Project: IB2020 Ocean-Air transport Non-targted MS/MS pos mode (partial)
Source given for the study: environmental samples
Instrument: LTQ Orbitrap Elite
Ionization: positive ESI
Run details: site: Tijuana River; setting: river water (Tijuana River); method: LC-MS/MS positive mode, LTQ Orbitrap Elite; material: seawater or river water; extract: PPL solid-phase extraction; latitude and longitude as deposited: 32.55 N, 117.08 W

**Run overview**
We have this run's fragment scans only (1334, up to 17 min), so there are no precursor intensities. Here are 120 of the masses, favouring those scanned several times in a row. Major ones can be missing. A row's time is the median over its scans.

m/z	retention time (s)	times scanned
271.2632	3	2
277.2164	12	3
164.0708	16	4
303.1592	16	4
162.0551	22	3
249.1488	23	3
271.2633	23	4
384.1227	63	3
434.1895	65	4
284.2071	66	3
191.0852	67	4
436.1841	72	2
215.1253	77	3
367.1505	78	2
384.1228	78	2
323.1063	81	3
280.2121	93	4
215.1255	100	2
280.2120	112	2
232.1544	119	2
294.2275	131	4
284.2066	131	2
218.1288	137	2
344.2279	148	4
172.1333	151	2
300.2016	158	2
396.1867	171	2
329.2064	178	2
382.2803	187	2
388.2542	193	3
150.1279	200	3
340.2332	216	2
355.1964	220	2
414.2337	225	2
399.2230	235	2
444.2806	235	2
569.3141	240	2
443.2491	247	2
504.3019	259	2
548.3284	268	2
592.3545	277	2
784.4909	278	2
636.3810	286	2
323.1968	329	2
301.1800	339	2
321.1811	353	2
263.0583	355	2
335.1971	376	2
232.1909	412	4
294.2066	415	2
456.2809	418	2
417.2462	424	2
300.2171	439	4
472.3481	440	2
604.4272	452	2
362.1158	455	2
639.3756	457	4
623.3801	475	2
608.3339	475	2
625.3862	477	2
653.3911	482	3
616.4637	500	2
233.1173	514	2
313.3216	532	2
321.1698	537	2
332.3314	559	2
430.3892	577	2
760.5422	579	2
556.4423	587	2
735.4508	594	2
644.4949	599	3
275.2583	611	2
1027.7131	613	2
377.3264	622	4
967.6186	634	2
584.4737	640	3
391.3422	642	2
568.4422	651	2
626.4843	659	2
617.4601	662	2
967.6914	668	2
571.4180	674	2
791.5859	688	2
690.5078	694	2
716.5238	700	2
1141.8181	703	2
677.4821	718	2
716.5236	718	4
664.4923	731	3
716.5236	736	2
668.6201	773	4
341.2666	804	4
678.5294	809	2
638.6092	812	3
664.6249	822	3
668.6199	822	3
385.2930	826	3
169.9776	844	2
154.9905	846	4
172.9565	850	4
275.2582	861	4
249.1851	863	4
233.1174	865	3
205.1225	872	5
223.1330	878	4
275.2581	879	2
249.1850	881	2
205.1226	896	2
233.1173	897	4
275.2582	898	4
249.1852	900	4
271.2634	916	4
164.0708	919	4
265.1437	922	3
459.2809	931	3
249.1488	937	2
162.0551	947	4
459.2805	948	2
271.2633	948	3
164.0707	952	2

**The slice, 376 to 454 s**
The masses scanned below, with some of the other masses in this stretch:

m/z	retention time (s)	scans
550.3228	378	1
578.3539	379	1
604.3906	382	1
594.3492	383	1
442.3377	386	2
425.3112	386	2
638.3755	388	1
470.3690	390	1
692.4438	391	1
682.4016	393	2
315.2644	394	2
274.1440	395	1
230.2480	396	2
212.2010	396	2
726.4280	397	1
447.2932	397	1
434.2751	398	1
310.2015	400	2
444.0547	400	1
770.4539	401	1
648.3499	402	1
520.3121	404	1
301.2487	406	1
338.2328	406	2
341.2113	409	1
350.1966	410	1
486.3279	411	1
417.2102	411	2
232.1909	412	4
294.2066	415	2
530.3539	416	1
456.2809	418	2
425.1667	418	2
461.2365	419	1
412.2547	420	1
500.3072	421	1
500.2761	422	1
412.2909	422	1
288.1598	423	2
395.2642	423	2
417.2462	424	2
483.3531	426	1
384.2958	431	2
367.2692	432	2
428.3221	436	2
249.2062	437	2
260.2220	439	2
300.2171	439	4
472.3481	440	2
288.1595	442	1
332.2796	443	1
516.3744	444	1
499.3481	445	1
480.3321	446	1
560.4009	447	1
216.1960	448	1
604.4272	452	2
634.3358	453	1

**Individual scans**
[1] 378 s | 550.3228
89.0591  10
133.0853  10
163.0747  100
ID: Ion C26H48NO11+, likely [M+NH4]+ of C26H44O11; structure open.
Chance of each structure for C26H44O11 [M+NH4]+:
  O=C(Cc1ccccc1)OCCOCCOCCOCCOCCOCCOCCOCCOCCO (in silico) 0.21
  other 0.79
Annotated peaks:
  89.0591: C4H9O2+
  133.0853: C6H13O3+
  163.0747: C10H11O2+

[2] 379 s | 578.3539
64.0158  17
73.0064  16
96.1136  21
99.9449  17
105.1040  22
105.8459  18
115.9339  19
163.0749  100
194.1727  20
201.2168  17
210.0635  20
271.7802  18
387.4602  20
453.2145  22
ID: Ion formula probably C28H52NO11+. Another ion of the same compound would help confirm this.

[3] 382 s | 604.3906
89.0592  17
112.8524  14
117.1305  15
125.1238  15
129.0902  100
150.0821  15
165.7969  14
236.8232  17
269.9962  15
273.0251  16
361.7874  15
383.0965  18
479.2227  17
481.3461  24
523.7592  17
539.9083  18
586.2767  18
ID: Ion formula C27H58NO13+; adduct and structure open. This scan alone may not settle the call.

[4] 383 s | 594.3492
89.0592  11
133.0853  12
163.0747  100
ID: Ion C28H52NO12+, likely [M+NH4]+ of C28H48O12; structure open.
Chance of each structure for C28H48O12 [M+NH4]+:
  O=C(Cc1ccccc1)OCCOCCOCCOCCOCCOCCOCCOCCOCCOCCO (in silico) 0.21
  O=C(CCOCCOCCOCCOCCOCCOCCOCCOCCOCCO)OCc1ccccc1 0.04
  other 0.75
Annotated peaks:
  89.0592: C4H9O2+
  133.0853: C6H13O3+
  163.0747: C10H11O2+

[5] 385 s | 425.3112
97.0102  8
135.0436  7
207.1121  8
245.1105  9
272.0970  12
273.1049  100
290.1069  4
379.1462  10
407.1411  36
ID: Ion formula probably C21H45O8+. This scan alone may not settle the call.

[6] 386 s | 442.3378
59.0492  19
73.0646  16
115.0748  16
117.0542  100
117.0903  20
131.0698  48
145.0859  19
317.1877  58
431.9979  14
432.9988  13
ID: Likely PPG (7), CC(O)COC(C)COC(C)COC(C)COC(C)COC(C)COC(C)CO (C21H44O8, [M+NH4]+). Class: Organooxygen compounds. This scan alone may not settle the call.
Chance of each structure for C21H44O8 [M+NH4]+:
  PPG (7), CC(O)COC(C)COC(C)COC(C)COC(C)COC(C)COC(C)CO 0.81
  other 0.19
Annotated peaks:
  59.0492: C3H7O+
  73.0646: C4H9O+
  115.0748: C6H11O2+
  117.0542: C5H9O3+
  117.0903: C6H13O2+
  131.0698: C6H11O3+
  145.0859: C7H13O3+

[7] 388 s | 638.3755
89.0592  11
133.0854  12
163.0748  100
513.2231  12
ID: Ion C30H56NO13+, likely [M+NH4]+ of C30H52O13; structure open. Class: Benzene and substituted derivatives.
Chance of each structure for C30H52O13 [M+NH4]+:
  O=C(Cc1ccccc1)OCCOCCOCCOCCOCCOCCOCCOCCOCCOCCOCCO (in silico) 0.18
  other 0.82
Annotated peaks:
  89.0592: C4H9O2+
  133.0854: C6H13O3+
  163.0748: C10H11O2+

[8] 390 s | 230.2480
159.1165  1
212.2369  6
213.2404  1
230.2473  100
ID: Ion C14H32NO+, likely [M+H]+ of C14H31NO; structure open.
Chance of each structure for C14H31NO [M+H]+:
  12-(dimethylamino)dodecan-6-ol, CCCCCC(O)CCCCCCN(C)C 0.28
  12-(dimethylamino)dodecan-2-ol, CC(O)CCCCCCCCCCN(C)C 0.11
  other 0.61
Annotated peaks:
  212.2369: C14H30N+
  230.2473: precursor

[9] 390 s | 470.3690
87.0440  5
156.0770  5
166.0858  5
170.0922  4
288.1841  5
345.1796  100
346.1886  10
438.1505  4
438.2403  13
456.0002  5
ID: Ion formula C23H52NO8+; adduct and structure open. This scan alone may not settle the call.

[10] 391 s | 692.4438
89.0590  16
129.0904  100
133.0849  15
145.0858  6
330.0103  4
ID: Ion C31H66NO15+, likely [M+NH4]+ of C31H62O15; structure open.
Chance of each structure for C31H62O15 [M+NH4]+:
  CCC(C)C(=O)OCCOCCOCCOCCOCCOCCOCCOCCOCCOCCOCCOCCOCCO (in silico) 0.05
  CCCCC(=O)OCCOCCOCCOCCOCCOCCOCCOCCOCCOCCOCCOCCOCCO (in silico) 0.04
  CC(C)CC(=O)OCCOCCOCCOCCOCCOCCOCCOCCOCCOCCOCCOCCOCCO (in silico) 0.03
  other 0.88
Annotated peaks:
  89.0590: C4H9O2+
  129.0904: C7H13O2+
  133.0849: C6H13O3+
  145.0858: C7H13O3+

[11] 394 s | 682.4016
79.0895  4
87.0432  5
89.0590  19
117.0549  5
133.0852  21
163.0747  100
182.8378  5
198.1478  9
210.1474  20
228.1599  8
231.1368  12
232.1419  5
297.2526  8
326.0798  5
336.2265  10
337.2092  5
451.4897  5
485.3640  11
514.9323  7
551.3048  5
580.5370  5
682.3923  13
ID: Ion formula probably C32H60NO14+.
Chance of each structure for C32H56O14 [M+NH4]+:
  CC(C)(C)OC(=O)COCCOCCOCCOCCOCCOc1ccc(OCCOCCOCCOCCOCCO)cc1 0.12
  other 0.88
Annotated peaks:
  87.0432: C4H7O2+
  89.0590: C4H9O2+
  117.0549: C5H9O3+
  133.0852: C6H13O3+
  163.0747: C10H11O2+
  198.1478: C11H20NO2+
  210.1474: C12H20NO2+
  231.1368: C15H19O2+
  551.3048: C26H47O12+
  682.3923: precursor

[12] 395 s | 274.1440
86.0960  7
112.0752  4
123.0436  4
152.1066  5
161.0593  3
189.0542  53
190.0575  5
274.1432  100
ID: Tentatively O=C(C=CC=Cc1ccc(O)c(O)c1)N1CCCCC1 (C16H19NO3, [M+H]+).
Chance of each structure for C16H19NO3 [M+H]+:
  O=C(C=CC=Cc1ccc(O)c(O)c1)N1CCCCC1 0.66
  other 0.34
Annotated peaks:
  86.0960: C5H12N+
  112.0752: C6H10NO+
  123.0436: C7H7O2+
  152.1066: C9H14NO+
  161.0593: C10H9O2+
  189.0542: C11H9O3+
  274.1432: precursor

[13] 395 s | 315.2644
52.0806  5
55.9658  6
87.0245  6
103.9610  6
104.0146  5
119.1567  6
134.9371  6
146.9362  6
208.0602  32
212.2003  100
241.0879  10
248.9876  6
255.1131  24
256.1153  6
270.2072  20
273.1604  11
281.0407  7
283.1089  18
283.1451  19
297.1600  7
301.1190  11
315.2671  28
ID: Ion formula probably C17H35N2O3+. This scan alone may not settle the call.

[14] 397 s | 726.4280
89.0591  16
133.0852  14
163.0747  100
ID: Ion formula probably C32H65NNaO15+. Another ion of the same compound would help confirm this.
Annotated peaks:
  89.0591: C4H9O2+
  133.0852: C6H13O3+
  163.0747: C10H11O2+

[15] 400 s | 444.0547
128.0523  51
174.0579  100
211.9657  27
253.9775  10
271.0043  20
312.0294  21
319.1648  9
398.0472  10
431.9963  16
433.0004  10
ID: Likely Cc1onc(-c2c(Cl)cccc2Cl)c1C(=O)NCC1NC(C(=O)O)C(C)(C)S1 (C18H19Cl2N3O4S, [M+H]+).
Chance of each structure for C18H19Cl2N3O4S [M+H]+:
  Cc1onc(-c2c(Cl)cccc2Cl)c1C(=O)NCC1NC(C(=O)O)C(C)(C)S1 0.73
  other 0.27
Annotated peaks:
  128.0523: C6H10NS+
  174.0579: C7H12NO2S+ (piece *CC1NC(C(=O)O)C(C)(C)S1)
  211.9657: C9H4Cl2NO+
  253.9775: C9H5ClN3O2S+
  271.0043: C11H10ClNO3S+•
  312.0294: C13H12Cl2N3O2+
  398.0472: C17H18Cl2N3O2S+

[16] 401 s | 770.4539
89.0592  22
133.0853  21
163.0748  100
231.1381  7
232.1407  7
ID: Ion formula probably C34H69NNaO16+. Another ion of the same compound would help confirm this.
Annotated peaks:
  89.0592: C4H9O2+
  133.0853: C6H13O3+
  163.0748: C10H11O2+

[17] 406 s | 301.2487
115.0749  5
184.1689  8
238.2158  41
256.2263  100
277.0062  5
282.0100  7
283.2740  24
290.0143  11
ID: [M+H]+ of C16H32N2O3; a weak lead is CCCCCCCCCCCNC(CCC(N)=O)C(=O)O or something close to it.
Chance of each structure for C16H32N2O3 [M+H]+:
  CCCCCCCCCCCNC(CCC(N)=O)C(=O)O 0.47
  CCCCCCCCCNCC(=O)NC(C(=O)O)C(C)C 0.07
  other 0.46
Annotated peaks:
  115.0749: C6H11O2+
  184.1689: C11H22NO+
  238.2158: C15H28NO+
  256.2263: C15H30NO2+

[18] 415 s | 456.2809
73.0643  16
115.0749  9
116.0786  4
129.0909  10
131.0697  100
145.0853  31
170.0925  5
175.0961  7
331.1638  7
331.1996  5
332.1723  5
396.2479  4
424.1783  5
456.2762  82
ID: Ion formula probably C20H42NO10+. Another ion of the same compound would help confirm this.
Annotated peaks:
  73.0643: C4H9O+
  115.0749: C6H11O2+
  129.0909: C7H13O2+
  131.0697: C6H11O3+
  145.0853: C7H13O3+
  175.0961: C8H15O4+
  456.2762: precursor

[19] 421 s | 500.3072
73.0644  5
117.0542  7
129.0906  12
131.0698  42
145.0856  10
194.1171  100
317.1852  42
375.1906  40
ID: Fragments with one fitting formula: 145.0856 C7H13O3+, 131.0698 C6H11O3+, 129.0906 C7H13O2+, 117.0542 C5H9O3+, 73.0644 C4H9O+.

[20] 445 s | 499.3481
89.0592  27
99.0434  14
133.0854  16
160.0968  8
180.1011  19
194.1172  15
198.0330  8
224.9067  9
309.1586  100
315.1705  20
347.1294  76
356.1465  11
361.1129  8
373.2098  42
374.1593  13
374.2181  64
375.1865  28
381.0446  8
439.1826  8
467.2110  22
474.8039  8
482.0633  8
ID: Ion formula probably C24H51O10+. This scan alone may not settle the call.

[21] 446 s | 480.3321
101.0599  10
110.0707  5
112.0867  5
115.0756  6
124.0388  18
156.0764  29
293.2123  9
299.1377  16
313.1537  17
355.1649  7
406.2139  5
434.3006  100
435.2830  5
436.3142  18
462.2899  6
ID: Ion C27H46NO6+, likely [M+H]+ of C27H45NO6; structure open. This scan alone may not settle the call.
Chance of each structure for C27H45NO6 [M+H]+:
  CC(CCC(=O)NCCC(=O)O)C1CCC2C3C(O)CC4CC(O)CCC4(C)C3CC(O)C12C 0.19
  Cholylsarcosine, CC(CCC(=O)N(C)CC(=O)O)C1CCC2C3C(O)CC4CC(O)CCC4(C)C3CC(O)C12C 0.09
  Ala-CA, CC(NC(=O)CCC(C)C1CCC2C3C(O)CC4CC(O)CCC4(C)C3CC(O)C12C)C(=O)O 0.06
  other 0.66
Annotated peaks:
  101.0599: C5H9O2+
  115.0756: C6H11O2+
  124.0388: C6H6NO2+
  434.3006: C26H42O5+•

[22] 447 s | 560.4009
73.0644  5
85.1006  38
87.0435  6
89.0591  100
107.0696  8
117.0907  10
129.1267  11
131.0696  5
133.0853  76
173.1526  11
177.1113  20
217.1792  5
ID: Tentatively CCCCCCOCCOCCOCCOCCOCCOCCOCCOCCOCCOCCO (C26H54O11, [M+NH4]+).
Chance of each structure for C26H54O11 [M+NH4]+:
  CCCCCCOCCOCCOCCOCCOCCOCCOCCOCCOCCOCCO 0.52
  CCC(C)CCOCCOCCOCCOCCOCCOCCOCCOCCOCCOCCO (in silico) 0.03
  other 0.45
Annotated peaks:
  73.0644: C4H9O+
  85.1006: C6H13+
  87.0435: C4H7O2+
  89.0591: C4H9O2+
  107.0696: C4H11O3+
  117.0907: C6H13O2+
  129.1267: C8H17O+
  131.0696: C6H11O3+
  133.0853: C6H13O3+
  173.1526: C10H21O2+
  177.1113: C8H17O4+
  217.1792: C12H25O3+

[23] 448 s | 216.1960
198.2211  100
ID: Ion formula C12H26NO2+; adduct and structure open.

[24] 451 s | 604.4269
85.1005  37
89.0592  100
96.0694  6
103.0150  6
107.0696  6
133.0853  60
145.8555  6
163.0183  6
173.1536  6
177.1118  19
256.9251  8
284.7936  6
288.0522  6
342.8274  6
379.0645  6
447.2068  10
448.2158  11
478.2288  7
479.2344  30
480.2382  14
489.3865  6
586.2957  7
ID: Ion formula probably C28H62NO12+.
Annotated peaks:
  85.1005: C6H13+
  89.0592: C4H9O2+
  107.0696: C4H11O3+
  133.0853: C6H13O3+
  173.1536: C10H21O2+
  177.1118: C8H17O4+

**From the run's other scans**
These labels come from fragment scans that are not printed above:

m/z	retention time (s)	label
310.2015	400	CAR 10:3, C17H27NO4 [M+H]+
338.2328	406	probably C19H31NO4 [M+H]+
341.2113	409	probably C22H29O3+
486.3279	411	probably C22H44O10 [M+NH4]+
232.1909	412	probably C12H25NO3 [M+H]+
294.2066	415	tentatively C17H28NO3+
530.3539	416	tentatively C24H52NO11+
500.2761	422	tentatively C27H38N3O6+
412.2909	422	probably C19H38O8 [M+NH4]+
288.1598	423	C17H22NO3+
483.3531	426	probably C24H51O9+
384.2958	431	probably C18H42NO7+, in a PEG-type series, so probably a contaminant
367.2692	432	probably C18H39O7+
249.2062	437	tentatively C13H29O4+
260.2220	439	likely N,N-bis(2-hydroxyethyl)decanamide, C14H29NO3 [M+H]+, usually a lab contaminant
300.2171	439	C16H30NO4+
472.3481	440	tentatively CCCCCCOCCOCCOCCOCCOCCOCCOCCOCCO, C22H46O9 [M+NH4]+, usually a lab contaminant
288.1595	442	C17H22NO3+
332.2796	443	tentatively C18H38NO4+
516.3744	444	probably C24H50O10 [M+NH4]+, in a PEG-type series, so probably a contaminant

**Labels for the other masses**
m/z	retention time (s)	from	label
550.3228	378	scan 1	probably C26H44O11 [M+NH4]+, in a PEG-type series, so probably a contaminant
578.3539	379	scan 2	tentatively C28H52NO11+
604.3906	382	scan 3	probably C27H58NO13+, in a PEG-type series, so probably a contaminant
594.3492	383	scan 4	probably C28H48O12 [M+NH4]+, in a PEG-type series, so probably a contaminant
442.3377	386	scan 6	likely PPG (7), C21H44O8 [M+NH4]+, usually a lab contaminant
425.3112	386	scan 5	tentatively C21H45O8+
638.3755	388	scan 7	probably C30H52O13 [M+NH4]+, in a PEG-type series, so probably a contaminant
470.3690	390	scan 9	probably C23H52NO8+
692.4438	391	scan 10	probably C31H62O15 [M+NH4]+
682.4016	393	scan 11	tentatively C32H60NO14+, in a PEG-type series, so probably a contaminant
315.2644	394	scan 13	tentatively C17H35N2O3+
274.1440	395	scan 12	tentatively O=C(C=CC=Cc1ccc(O)c(O)c1)N1CCCCC1, C16H19NO3 [M+H]+
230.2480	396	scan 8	probably C14H31NO [M+H]+
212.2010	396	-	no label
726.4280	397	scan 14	tentatively C32H65NNaO15+, in a PEG-type series, so probably a contaminant
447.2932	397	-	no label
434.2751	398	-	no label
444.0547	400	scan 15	likely Cc1onc(-c2c(Cl)cccc2Cl)c1C(=O)NCC1NC(C(=O)O)C(C)(C)S1, C18H19Cl2N3O4S [M+H]+
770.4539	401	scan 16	tentatively C34H69NNaO16+, in a PEG-type series, so probably a contaminant
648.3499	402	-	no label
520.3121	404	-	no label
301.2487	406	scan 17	tentatively CCCCCCCCCCCNC(CCC(N)=O)C(=O)O or an isomer, C16H32N2O3 [M+H]+
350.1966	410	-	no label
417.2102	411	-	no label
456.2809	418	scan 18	tentatively C20H42NO10+
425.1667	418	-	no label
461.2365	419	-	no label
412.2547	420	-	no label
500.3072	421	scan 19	no label
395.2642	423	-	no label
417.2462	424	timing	probably [M+Na]+ of the molecule that gives 412.2909 (C19H38O8)
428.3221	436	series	probably an ethoxylated polymer, one of a series with steps of C2H4O
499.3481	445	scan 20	tentatively C24H51O10+
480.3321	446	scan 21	probably C27H45NO6 [M+H]+
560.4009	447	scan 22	tentatively CCCCCCOCCOCCOCCOCCOCCOCCOCCOCCOCCOCCO, C26H54O11 [M+NH4]+, usually a lab contaminant
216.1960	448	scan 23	probably C12H26NO2+
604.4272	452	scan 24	tentatively C28H62NO12+, in a PEG-type series, so probably a contaminant
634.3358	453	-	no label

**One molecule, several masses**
- At 422 s, 2 masses probably come from one molecule, C19H38O8: 412.2909 [M+NH4]+ and 417.2462 [M+Na]+.